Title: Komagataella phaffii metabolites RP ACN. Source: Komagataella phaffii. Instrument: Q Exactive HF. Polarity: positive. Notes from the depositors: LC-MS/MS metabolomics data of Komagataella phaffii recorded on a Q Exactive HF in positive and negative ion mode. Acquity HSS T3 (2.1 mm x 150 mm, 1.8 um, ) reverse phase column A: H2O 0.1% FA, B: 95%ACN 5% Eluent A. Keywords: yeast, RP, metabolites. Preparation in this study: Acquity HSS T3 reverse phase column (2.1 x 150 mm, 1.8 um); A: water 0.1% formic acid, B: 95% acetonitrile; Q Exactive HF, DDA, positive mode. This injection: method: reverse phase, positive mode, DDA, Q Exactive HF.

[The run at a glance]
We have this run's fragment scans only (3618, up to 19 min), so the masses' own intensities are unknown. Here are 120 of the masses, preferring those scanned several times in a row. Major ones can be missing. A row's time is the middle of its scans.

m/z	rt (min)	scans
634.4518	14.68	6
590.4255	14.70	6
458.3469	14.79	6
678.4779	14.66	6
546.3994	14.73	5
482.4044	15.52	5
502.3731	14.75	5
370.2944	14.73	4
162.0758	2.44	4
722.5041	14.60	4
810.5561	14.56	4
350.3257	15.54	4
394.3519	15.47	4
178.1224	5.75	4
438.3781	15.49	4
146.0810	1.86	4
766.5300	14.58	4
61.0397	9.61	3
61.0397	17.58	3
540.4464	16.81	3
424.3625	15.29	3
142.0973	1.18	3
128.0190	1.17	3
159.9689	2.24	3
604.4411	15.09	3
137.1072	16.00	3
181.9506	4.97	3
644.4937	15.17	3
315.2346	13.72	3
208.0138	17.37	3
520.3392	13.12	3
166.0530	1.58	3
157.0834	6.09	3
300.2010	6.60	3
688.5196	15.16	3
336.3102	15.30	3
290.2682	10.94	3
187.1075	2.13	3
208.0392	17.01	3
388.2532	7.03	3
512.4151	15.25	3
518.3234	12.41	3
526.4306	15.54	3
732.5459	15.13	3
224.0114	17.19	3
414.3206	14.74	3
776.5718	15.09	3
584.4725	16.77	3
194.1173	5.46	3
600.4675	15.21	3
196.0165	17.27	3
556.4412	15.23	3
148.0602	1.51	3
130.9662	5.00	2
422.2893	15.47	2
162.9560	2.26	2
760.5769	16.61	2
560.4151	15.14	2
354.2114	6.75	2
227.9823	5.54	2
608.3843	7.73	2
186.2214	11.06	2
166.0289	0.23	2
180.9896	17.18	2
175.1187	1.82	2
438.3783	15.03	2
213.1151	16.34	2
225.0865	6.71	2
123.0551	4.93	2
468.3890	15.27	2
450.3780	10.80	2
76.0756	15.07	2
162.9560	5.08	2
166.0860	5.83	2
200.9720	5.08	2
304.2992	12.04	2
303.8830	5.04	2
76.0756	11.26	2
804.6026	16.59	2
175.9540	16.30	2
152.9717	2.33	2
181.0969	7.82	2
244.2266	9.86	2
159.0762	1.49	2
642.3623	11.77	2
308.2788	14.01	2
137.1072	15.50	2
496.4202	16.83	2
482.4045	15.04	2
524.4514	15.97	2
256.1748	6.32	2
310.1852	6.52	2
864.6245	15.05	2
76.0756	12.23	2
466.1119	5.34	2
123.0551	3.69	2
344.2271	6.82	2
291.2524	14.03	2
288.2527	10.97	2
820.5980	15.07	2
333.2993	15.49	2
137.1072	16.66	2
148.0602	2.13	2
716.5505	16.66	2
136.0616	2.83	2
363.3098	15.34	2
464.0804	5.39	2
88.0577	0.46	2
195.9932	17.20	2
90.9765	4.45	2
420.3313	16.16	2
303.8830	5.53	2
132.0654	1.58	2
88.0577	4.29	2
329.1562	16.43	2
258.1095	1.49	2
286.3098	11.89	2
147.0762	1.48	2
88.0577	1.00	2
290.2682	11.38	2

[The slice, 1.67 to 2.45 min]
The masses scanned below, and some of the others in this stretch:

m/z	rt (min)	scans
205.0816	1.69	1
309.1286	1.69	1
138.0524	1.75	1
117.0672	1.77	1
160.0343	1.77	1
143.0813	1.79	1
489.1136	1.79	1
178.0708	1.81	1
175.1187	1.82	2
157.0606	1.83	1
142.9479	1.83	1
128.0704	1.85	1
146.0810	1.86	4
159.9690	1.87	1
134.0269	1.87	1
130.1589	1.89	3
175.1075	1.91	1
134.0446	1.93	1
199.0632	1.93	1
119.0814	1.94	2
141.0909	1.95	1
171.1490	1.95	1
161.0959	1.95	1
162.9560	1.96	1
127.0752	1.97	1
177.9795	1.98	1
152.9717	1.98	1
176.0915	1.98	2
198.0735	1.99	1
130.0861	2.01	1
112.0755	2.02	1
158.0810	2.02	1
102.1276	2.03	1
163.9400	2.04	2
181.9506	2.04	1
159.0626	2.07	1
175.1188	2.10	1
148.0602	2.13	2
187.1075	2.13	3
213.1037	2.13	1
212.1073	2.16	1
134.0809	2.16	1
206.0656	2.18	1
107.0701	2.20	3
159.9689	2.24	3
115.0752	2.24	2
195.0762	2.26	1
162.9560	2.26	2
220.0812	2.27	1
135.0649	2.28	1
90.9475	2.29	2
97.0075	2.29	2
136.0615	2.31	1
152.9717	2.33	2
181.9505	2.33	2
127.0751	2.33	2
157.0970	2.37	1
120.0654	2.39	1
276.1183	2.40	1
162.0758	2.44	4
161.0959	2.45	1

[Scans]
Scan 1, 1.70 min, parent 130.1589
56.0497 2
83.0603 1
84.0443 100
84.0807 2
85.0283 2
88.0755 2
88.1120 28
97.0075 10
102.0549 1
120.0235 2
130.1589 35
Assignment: Ion formula C8H20N+; adduct and structure open. Much of the strong signal is not assigned to this ion.

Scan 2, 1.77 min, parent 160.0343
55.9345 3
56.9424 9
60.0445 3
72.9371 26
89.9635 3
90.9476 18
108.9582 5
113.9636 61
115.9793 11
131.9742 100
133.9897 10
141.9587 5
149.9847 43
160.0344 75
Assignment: Reads as inorganic or metal-containing ion. Estimated probability 0.80.

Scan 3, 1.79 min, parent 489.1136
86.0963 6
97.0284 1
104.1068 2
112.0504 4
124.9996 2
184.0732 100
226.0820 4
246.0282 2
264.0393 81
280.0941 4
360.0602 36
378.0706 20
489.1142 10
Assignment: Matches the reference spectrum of Citicoline. Formula C14H27N4O11P2, ion [M]+, structure C[N+](C)(C)CCOP(=O)(O)OP(=O)(O)OCC1OC(n2ccc(N)nc2=O)C(O)C1O. Isomers are not excluded. Class: Pyrimidine nucleotides.
Peak assignments: 86.0963: C5H12N+; 97.0284: C5H5O2+; 104.1068: C5H14NO+ choline; 112.0504: C4H6N3O+ (*n1ccc(N)nc1=O); 124.9996: C2H6O4P+; 184.0732: C5H15NO4P+ phosphocholine head group; 226.0820: C9H12N3O4+ (*CC1OC(n2ccc(N)nc2=O)C(O)C1O); 280.0941: C10H19NO6P+; 489.1142: precursor

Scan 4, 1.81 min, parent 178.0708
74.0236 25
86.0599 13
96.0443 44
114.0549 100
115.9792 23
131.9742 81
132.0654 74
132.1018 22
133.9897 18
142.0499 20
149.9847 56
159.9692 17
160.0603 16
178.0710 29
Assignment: Likely formula C6H11NO5 ([M+H]+, ion C6H12NO5+). Estimated probability 0.95. Likely class: Carboxylic acids and derivatives.
Peak assignments: 74.0236: C2H4NO2+; 86.0599: C4H8NO+ (loss of C2H4O4); 96.0443: C5H6NO+; 114.0549: C5H8NO2+ (loss of CH2O2 + H2O); 132.0654: C5H10NO3+ (loss of CH2O2); 142.0499: C6H8NO3+ (loss of 2 H2O); 160.0603: C6H10NO4+ (loss of H2O); 178.0710: precursor

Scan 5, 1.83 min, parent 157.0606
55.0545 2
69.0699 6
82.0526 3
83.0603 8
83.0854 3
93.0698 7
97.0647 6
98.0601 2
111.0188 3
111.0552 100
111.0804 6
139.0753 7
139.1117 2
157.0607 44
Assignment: Tentatively O=C(O)C(O)Cc1c[nH]cn1 (C6H8N2O3, [M+H]+). Estimated probability 0.68.
Peak assignments: 69.0699: C5H9+ (loss of CN2O3); 83.0603: C4H7N2+ (loss of C2H2O3); 111.0552: C5H7N2O+ (loss of CH2O2); 157.0607: precursor
Ranked candidates for C6H8N2O3 [M+H]+: O=C(O)C(O)Cc1c[nH]cn1, p=68%; 2-hydroxy-3-(1H-pyrazol-5-yl)propanoic acid, O=C(O)C(O)Cc1ccn[nH]1, p=3%; other, p=29%

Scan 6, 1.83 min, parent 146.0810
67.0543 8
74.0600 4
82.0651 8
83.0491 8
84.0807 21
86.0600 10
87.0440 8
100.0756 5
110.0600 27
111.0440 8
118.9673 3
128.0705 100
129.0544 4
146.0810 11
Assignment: Likely formula C6H11NO3 ([M+H]+, ion C6H12NO3+). Estimated probability 0.84.
Peak assignments: 67.0543: C5H7+ (loss of CH5NO3); 82.0651: C5H8N+ (loss of CH2O2 + H2O); 83.0491: C5H7O+ (loss of CH5NO2); 84.0807: C5H10N+ (loss of CH2O3); 86.0600: C4H8NO+ (loss of C2H4O2); 87.0440: C4H7O2+ (loss of C2H5NO); 100.0756: C5H10NO+ (loss of CH2O2); 110.0600: C6H8NO+ (loss of 2 H2O); 111.0440: C6H7O2+ (loss of H2O + NH3); 128.0705: C6H10NO2+ (loss of H2O); 129.0544: C6H9O3+ (loss of NH3); 146.0810: precursor

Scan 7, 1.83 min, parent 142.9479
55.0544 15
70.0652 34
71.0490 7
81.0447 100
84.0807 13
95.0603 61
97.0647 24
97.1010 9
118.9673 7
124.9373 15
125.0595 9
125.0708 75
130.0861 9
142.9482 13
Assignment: Precursor loses H2O to 124.9373.

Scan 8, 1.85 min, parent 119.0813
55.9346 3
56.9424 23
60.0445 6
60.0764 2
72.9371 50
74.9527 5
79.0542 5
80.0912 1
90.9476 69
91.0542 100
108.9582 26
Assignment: By mass alone: 60.0445 C2H6NO+.

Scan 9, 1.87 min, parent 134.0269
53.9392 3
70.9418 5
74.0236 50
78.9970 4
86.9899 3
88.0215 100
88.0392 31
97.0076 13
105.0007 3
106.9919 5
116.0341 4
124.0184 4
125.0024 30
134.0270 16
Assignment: [M+H]+ of C4H7NO2S, probably Thiazolidine-4-carboxylic acid, O=C(O)C1CSCN1. Estimated probability 0.81. Likely class: Carboxylic acids and derivatives.
Peak assignments: 74.0236: C2H4NO2+ (loss of C2H4S); 88.0215: C3H6NS+ (loss of CH2O2); 88.0392: C3H6NO2+ (loss of CH2S); 134.0270: precursor
Ranked candidates for C4H7NO2S [M+H]+: Thiazolidine-4-carboxylic acid, O=C(O)C1CSCN1, p=81%; 2-amino-4-sulfanylidenebutanoic acid, NC(CC=S)C(=O)O, p=5%; other, p=14%

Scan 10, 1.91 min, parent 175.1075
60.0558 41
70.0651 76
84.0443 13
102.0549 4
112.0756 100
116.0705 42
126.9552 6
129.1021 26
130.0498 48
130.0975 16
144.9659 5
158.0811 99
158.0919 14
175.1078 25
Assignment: Likely formula C7H14N2O3 ([M+H]+, ion C7H15N2O3+). Estimated probability 0.72. Likely class: Carboxylic acids and derivatives.
Peak assignments: 70.0651: C4H8N+; 84.0443: C4H6NO+ (loss of C3H9NO2); 112.0756: C6H10NO+ (loss of CH5NO2); 116.0705: C5H10NO2+ (loss of C2H5NO); 129.1021: C6H13N2O+ (loss of CH2O2); 130.0498: C5H8NO3+ (loss of C2H7N); 158.0811: C7H12NO3+ (loss of NH3); 175.1078: precursor
Ranked candidates for C7H14N2O3 [M+H]+: N-Alpha-Acetyl-Ornithine, CC(=O)NC(CCCN)C(=O)O, p=21%; Glutamine, N-ethyl-, CCNC(CCC(N)=O)C(=O)O, p=3%; other, p=76%

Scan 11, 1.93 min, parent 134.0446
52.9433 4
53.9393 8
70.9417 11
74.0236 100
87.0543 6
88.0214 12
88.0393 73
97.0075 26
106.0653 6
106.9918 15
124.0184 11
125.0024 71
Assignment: [M+H]+ of C4H7NO4: Aspartic acid, NC(CC(=O)O)C(=O)O. Estimated probability 0.92. Likely class: Carboxylic acids and derivatives.
Peak assignments: 74.0236: C2H4NO2+ (loss of C2H4O2); 88.0393: C3H6NO2+ (loss of CH2O2)
Ranked candidates for C4H7NO4 [M+H]+: Aspartic acid, NC(CC(=O)O)C(=O)O, p=92%; other, p=8%

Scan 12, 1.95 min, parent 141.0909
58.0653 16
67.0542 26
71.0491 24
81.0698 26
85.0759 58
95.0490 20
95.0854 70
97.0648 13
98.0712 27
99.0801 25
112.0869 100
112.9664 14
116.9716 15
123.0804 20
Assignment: Likely formula C8H12O2 ([M+H]+, ion C8H13O2+).

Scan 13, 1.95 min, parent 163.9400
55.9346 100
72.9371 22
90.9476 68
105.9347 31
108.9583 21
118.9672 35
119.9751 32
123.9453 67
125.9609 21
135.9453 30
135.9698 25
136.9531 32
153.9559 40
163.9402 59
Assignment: Reads as inorganic or metal-containing ion. Estimated probability 0.80.

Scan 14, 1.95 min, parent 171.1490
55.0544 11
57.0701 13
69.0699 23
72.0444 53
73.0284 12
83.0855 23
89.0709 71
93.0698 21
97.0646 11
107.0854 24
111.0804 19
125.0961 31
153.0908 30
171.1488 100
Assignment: Likely formula C9H18N2O ([M+H]+, ion C9H19N2O+). Estimated probability 0.99.
Peak assignments: 55.0544: C4H7+; 57.0701: C4H9+; 69.0699: C5H9+; 72.0444: C3H6NO+ (loss of C6H13N); 83.0855: C6H11+ (loss of C3H8N2O); 89.0709: C3H9N2O+ (loss of C6H10); 93.0698: C7H9+; 97.0646: C6H9O+ (loss of C3H10N2); 107.0854: C8H11+; 111.0804: C7H11O+ (loss of C2H8N2); 125.0961: C8H13O+ (loss of CH6N2); 171.1488: precursor
Ranked candidates for C9H18N2O [M+H]+: 3-Cyclohexyl-1,1-dimethylurea, CN(C)C(=O)NC1CCCCC1, p=11%; other, p=89%

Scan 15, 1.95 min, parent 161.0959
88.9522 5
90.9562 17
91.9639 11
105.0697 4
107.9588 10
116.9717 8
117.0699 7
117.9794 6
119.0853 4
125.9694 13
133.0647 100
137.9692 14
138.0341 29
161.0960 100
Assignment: Ion formula C11H13O+; adduct and structure open. Estimated probability 0.93.
Peak assignments: 105.0697: C8H9+ (loss of C3H4O); 117.0699: C9H9+ (loss of C2H4O); 119.0853: C9H11+ (loss of C2H2O); 133.0647: C9H9O+ (loss of C2H4); 161.0960: precursor

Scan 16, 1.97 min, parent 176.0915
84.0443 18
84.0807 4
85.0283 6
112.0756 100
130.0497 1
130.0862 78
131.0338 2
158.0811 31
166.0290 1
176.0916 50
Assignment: Level 2: C7H13NO4 | [M+H]+ | CCNC(CCC(=O)O)C(=O)O.
Peak assignments: 84.0443: C4H6NO+ (loss of C3H8O3); 84.0807: C5H10N+ (loss of C2H4O4); 85.0283: C4H5O2+ (loss of C3H9NO2); 112.0756: C6H10NO+ (loss of CH2O2 + H2O); 130.0497: C5H8NO3+ (loss of C2H6O); 130.0862: C6H12NO2+ (loss of CH2O2); 131.0338: C5H7O4+ (loss of C2H7N); 158.0811: C7H12NO3+ (loss of H2O); 176.0916: precursor

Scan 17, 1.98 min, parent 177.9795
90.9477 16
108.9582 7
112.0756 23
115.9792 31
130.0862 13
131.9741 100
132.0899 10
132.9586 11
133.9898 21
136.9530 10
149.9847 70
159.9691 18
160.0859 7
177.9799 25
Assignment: Reads as inorganic or metal-containing ion. Estimated probability 0.80.

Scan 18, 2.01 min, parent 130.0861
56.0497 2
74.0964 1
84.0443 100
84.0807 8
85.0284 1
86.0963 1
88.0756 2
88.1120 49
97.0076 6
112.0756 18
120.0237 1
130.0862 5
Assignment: Ion formula C6H12NO2+; adduct and structure open. Estimated probability 1.00.
Peak assignments: 84.0443: C4H6NO+ (loss of C2H6O); 84.0807: C5H10N+ (loss of CH2O2); 112.0756: C6H10NO+ (loss of H2O); 130.0862: precursor

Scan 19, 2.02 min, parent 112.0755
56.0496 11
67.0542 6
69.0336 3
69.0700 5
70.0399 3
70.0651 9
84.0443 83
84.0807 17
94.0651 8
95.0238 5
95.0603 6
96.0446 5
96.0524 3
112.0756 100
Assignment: Ion formula C6H10NO+; adduct and structure open. Estimated probability 1.00.
Peak assignments: 56.0496: C3H6N+ (loss of C3H4O); 67.0542: C5H7+ (loss of CH3NO); 69.0336: C4H5O+ (loss of C2H5N); 69.0700: C5H9+ (loss of HNCO); 70.0651: C4H8N+ (loss of C2H2O); 84.0443: C4H6NO+ (loss of C2H4); 84.0807: C5H10N+ (loss of CO); 94.0651: C6H8N+ (loss of H2O); 96.0446: C5H6NO+ (loss of CH4); 112.0756: precursor

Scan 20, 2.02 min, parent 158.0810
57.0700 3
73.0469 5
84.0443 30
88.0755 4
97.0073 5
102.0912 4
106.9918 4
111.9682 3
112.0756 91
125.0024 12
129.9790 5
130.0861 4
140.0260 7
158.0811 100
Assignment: Appears at about the same time as scan 16, and together they fit one molecule, C7H13NO4, as [M+H]+ there and [M+H-H2O]+ here. That would make the ion C7H12NO3+.
Peak assignments: 84.0443: C4H6NO+ (loss of C3H6O2); 102.0912: C5H12NO+ (loss of C2O2); 112.0756: C6H10NO+ (loss of CH2O2); 130.0861: C6H12NO2+ (loss of CO); 158.0811: precursor
Ranked candidates: 2-(ethylamino)pentanedioic acid, CCNC(CCC(=O)O)C(=O)O as [M+H-H2O]+, p=10%; 1-ethyl-5-oxopyrrolidine-2-carboxylic acid, CCN1C(=O)CCC1C(=O)O as [M+H]+, p=6%; other, p=84%

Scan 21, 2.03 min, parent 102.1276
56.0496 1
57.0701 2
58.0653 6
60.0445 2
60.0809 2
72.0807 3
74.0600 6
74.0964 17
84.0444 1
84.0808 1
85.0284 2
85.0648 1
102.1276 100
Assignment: Likely formula C6H15N ([M+H]+, ion C6H16N+). Estimated probability 0.97. Likely class: Organonitrogen compounds.
Peak assignments: 57.0701: C4H9+ (loss of C2H7N); 58.0653: C3H8N+ (loss of C3H8); 60.0809: C3H10N+ (loss of C3H6); 72.0807: C4H10N+ (loss of C2H6); 74.0964: C4H12N+ (loss of C2H4); 102.1276: precursor
Ranked candidates for C6H15N [M+H]+: Triethylamine, CCN(CC)CC, p=45%; other, p=55%

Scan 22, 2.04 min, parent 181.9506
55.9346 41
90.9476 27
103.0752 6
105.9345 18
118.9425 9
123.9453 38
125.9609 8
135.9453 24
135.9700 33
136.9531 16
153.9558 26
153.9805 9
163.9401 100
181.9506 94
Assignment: Reads as inorganic or metal-containing ion. Estimated probability 0.80.

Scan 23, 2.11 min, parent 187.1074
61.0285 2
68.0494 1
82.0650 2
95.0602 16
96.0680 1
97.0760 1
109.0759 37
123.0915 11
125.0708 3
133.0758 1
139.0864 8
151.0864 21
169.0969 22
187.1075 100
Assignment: Likely formula C8H14N2O3 ([M+H]+, ion C8H15N2O3+). Estimated probability 0.92. Likely class: Azoles.
Peak assignments: 61.0285: C2H5O2+; 82.0650: C5H8N+; 95.0602: C5H7N2+ (loss of C3H8O3); 109.0759: C6H9N2+ (loss of C2H6O3); 123.0915: C7H11N2+ (loss of CH2O2 + H2O); 125.0708: C6H9N2O+ (loss of C2H6O2); 139.0864: C7H11N2O+ (loss of CH4O2); 151.0864: C8H11N2O+ (loss of 2 H2O); 169.0969: C8H13N2O2+ (loss of H2O); 187.1075: precursor

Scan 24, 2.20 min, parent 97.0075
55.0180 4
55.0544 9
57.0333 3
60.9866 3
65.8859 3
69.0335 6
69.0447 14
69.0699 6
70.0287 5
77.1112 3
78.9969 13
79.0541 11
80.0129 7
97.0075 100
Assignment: Precursor loses H2O to 78.9969, 2 H2O to 60.9866.

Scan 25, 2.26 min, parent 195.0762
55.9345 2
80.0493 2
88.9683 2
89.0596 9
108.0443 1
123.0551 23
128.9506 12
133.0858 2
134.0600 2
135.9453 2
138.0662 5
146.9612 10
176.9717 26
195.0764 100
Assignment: Likely formula C9H11N2O3 ([M]+, ion C9H11N2O3+).

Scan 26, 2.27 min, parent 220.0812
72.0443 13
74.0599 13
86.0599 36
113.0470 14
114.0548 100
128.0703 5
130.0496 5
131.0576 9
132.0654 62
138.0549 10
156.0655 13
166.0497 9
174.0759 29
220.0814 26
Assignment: Likely formula C8H13NO6 ([M+H]+, ion C8H14NO6+). Estimated probability 0.93.
Peak assignments: 72.0443: C3H6NO+; 74.0599: C3H8NO+; 86.0599: C4H8NO+; 114.0548: C5H8NO2+; 128.0703: C6H10NO2+ (loss of C2H4O4); 130.0496: C5H8NO3+ (loss of C3H6O3); 132.0654: C5H10NO3+ (loss of C3H4O3); 138.0549: C7H8NO2+; 156.0655: C7H10NO3+ (loss of CH2O2 + H2O); 166.0497: C8H8NO3+ (loss of 3 H2O); 174.0759: C7H12NO4+ (loss of CH2O2); 220.0814: precursor

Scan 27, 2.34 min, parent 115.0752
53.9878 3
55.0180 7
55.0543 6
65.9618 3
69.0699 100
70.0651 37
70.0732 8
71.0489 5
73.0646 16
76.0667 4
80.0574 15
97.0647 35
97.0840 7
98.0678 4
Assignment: Precursor loses H2O to 97.0647, C2H2O to 73.0646, CH2O2 to 69.0699. By mass alone: 97.0647 C6H9O+, 73.0646 C4H9O+, 70.0651 C4H8N+, 69.0699 C5H9+, 55.0543 C4H7+, 55.0180 C3H3O+. Possible markers: 70.0651 (proline immonium).

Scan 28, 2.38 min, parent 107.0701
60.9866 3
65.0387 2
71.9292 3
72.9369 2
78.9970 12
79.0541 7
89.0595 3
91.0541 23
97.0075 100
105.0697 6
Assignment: Likely formula C4H10O3 ([M+H]+, ion C4H11O3+). Much of the strong signal is not assigned to this ion.

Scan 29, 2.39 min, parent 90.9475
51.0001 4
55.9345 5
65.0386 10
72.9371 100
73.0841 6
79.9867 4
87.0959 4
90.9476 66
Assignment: Precursor loses H2O to 72.9371.

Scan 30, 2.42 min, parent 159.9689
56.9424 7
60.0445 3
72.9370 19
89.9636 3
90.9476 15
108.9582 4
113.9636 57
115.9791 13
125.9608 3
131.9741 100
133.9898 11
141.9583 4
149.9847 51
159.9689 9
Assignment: Reads as inorganic or metal-containing ion. Estimated probability 0.80.

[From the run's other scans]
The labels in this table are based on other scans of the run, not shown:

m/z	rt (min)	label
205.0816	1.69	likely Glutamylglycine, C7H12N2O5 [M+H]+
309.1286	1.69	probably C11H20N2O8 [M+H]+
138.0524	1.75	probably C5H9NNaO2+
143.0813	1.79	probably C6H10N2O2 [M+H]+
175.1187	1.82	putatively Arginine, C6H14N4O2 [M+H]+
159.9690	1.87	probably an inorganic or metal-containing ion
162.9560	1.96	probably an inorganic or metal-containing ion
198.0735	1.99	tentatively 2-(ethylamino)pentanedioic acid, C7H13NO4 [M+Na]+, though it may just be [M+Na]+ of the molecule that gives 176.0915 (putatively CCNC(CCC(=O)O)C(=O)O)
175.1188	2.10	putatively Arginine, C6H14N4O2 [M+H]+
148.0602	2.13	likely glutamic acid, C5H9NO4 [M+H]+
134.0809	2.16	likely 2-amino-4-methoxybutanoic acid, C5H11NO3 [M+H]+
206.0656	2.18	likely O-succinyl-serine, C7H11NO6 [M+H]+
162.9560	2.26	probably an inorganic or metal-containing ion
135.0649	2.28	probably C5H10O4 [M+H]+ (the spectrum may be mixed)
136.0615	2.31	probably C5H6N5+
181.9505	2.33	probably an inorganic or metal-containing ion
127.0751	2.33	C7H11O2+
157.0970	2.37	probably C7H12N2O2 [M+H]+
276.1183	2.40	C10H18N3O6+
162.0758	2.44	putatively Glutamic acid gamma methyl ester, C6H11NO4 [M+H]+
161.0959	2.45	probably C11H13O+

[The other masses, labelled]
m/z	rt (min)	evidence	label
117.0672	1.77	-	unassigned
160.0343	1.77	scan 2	probably an inorganic or metal-containing ion
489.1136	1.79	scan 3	putatively Citicoline, C14H27N4O11P2 [M]+
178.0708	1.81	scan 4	probably C6H11NO5 [M+H]+
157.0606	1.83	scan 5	tentatively O=C(O)C(O)Cc1c[nH]cn1, C6H8N2O3 [M+H]+
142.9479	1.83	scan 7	unassigned
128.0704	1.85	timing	probably [M+H-H2O]+ of the molecule that gives 146.0810 (C6H11NO3)
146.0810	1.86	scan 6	probably C6H11NO3 [M+H]+
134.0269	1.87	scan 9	likely Thiazolidine-4-carboxylic acid, C4H7NO2S [M+H]+
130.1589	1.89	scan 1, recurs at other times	probably C8H20N+ (the spectrum may be mixed) (perhaps background, or a peak's tail)
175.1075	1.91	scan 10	probably C7H14N2O3 [M+H]+
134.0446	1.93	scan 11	Aspartic acid, C4H7NO4 [M+H]+
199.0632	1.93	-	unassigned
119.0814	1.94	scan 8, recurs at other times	unassigned (perhaps background, or a peak's tail)
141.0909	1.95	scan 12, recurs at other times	probably C8H12O2 [M+H]+ (perhaps background, or a peak's tail)
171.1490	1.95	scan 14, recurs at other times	probably C9H18N2O [M+H]+ (perhaps background, or a peak's tail)
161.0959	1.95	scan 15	C11H13O+
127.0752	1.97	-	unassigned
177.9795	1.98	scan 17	probably an inorganic or metal-containing ion
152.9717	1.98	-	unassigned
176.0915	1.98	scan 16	putatively CCNC(CCC(=O)O)C(=O)O, C7H13NO4 [M+H]+
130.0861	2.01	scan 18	C6H12NO2+
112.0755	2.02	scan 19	C6H10NO+
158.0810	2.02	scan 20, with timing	probably [M+H-H2O]+ of the molecule that gives 176.0915 (putatively CCNC(CCC(=O)O)C(=O)O)
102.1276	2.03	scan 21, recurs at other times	probably C6H15N [M+H]+ (perhaps background, or a peak's tail)
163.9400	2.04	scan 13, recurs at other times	probably an inorganic or metal-containing ion (perhaps background, or a peak's tail)
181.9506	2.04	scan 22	probably an inorganic or metal-containing ion
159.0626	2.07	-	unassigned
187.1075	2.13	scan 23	probably C8H14N2O3 [M+H]+
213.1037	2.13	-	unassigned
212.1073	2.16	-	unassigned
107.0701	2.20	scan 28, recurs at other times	probably C4H10O3 [M+H]+ (the spectrum may be mixed) (perhaps background, or a peak's tail)
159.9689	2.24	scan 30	probably an inorganic or metal-containing ion
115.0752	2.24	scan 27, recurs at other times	unassigned (perhaps background, or a peak's tail)
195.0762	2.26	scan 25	probably C9H11N2O3 [M]+
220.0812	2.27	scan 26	probably C8H13NO6 [M+H]+
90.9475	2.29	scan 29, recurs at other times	unassigned (perhaps background, or a peak's tail)
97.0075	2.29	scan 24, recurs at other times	unassigned (perhaps background, or a peak's tail)
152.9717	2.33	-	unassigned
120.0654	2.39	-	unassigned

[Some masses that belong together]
- At 1.86 min, 2 masses probably come from one molecule, C6H11NO3: 146.0810 [M+H]+ and 128.0704 [M+H-H2O]+.
- At 1.98 min, 2 masses probably come from one molecule, putatively CCNC(CCC(=O)O)C(=O)O (C7H13NO4): 176.0915 [M+H]+ and 158.0810 [M+H-H2O]+.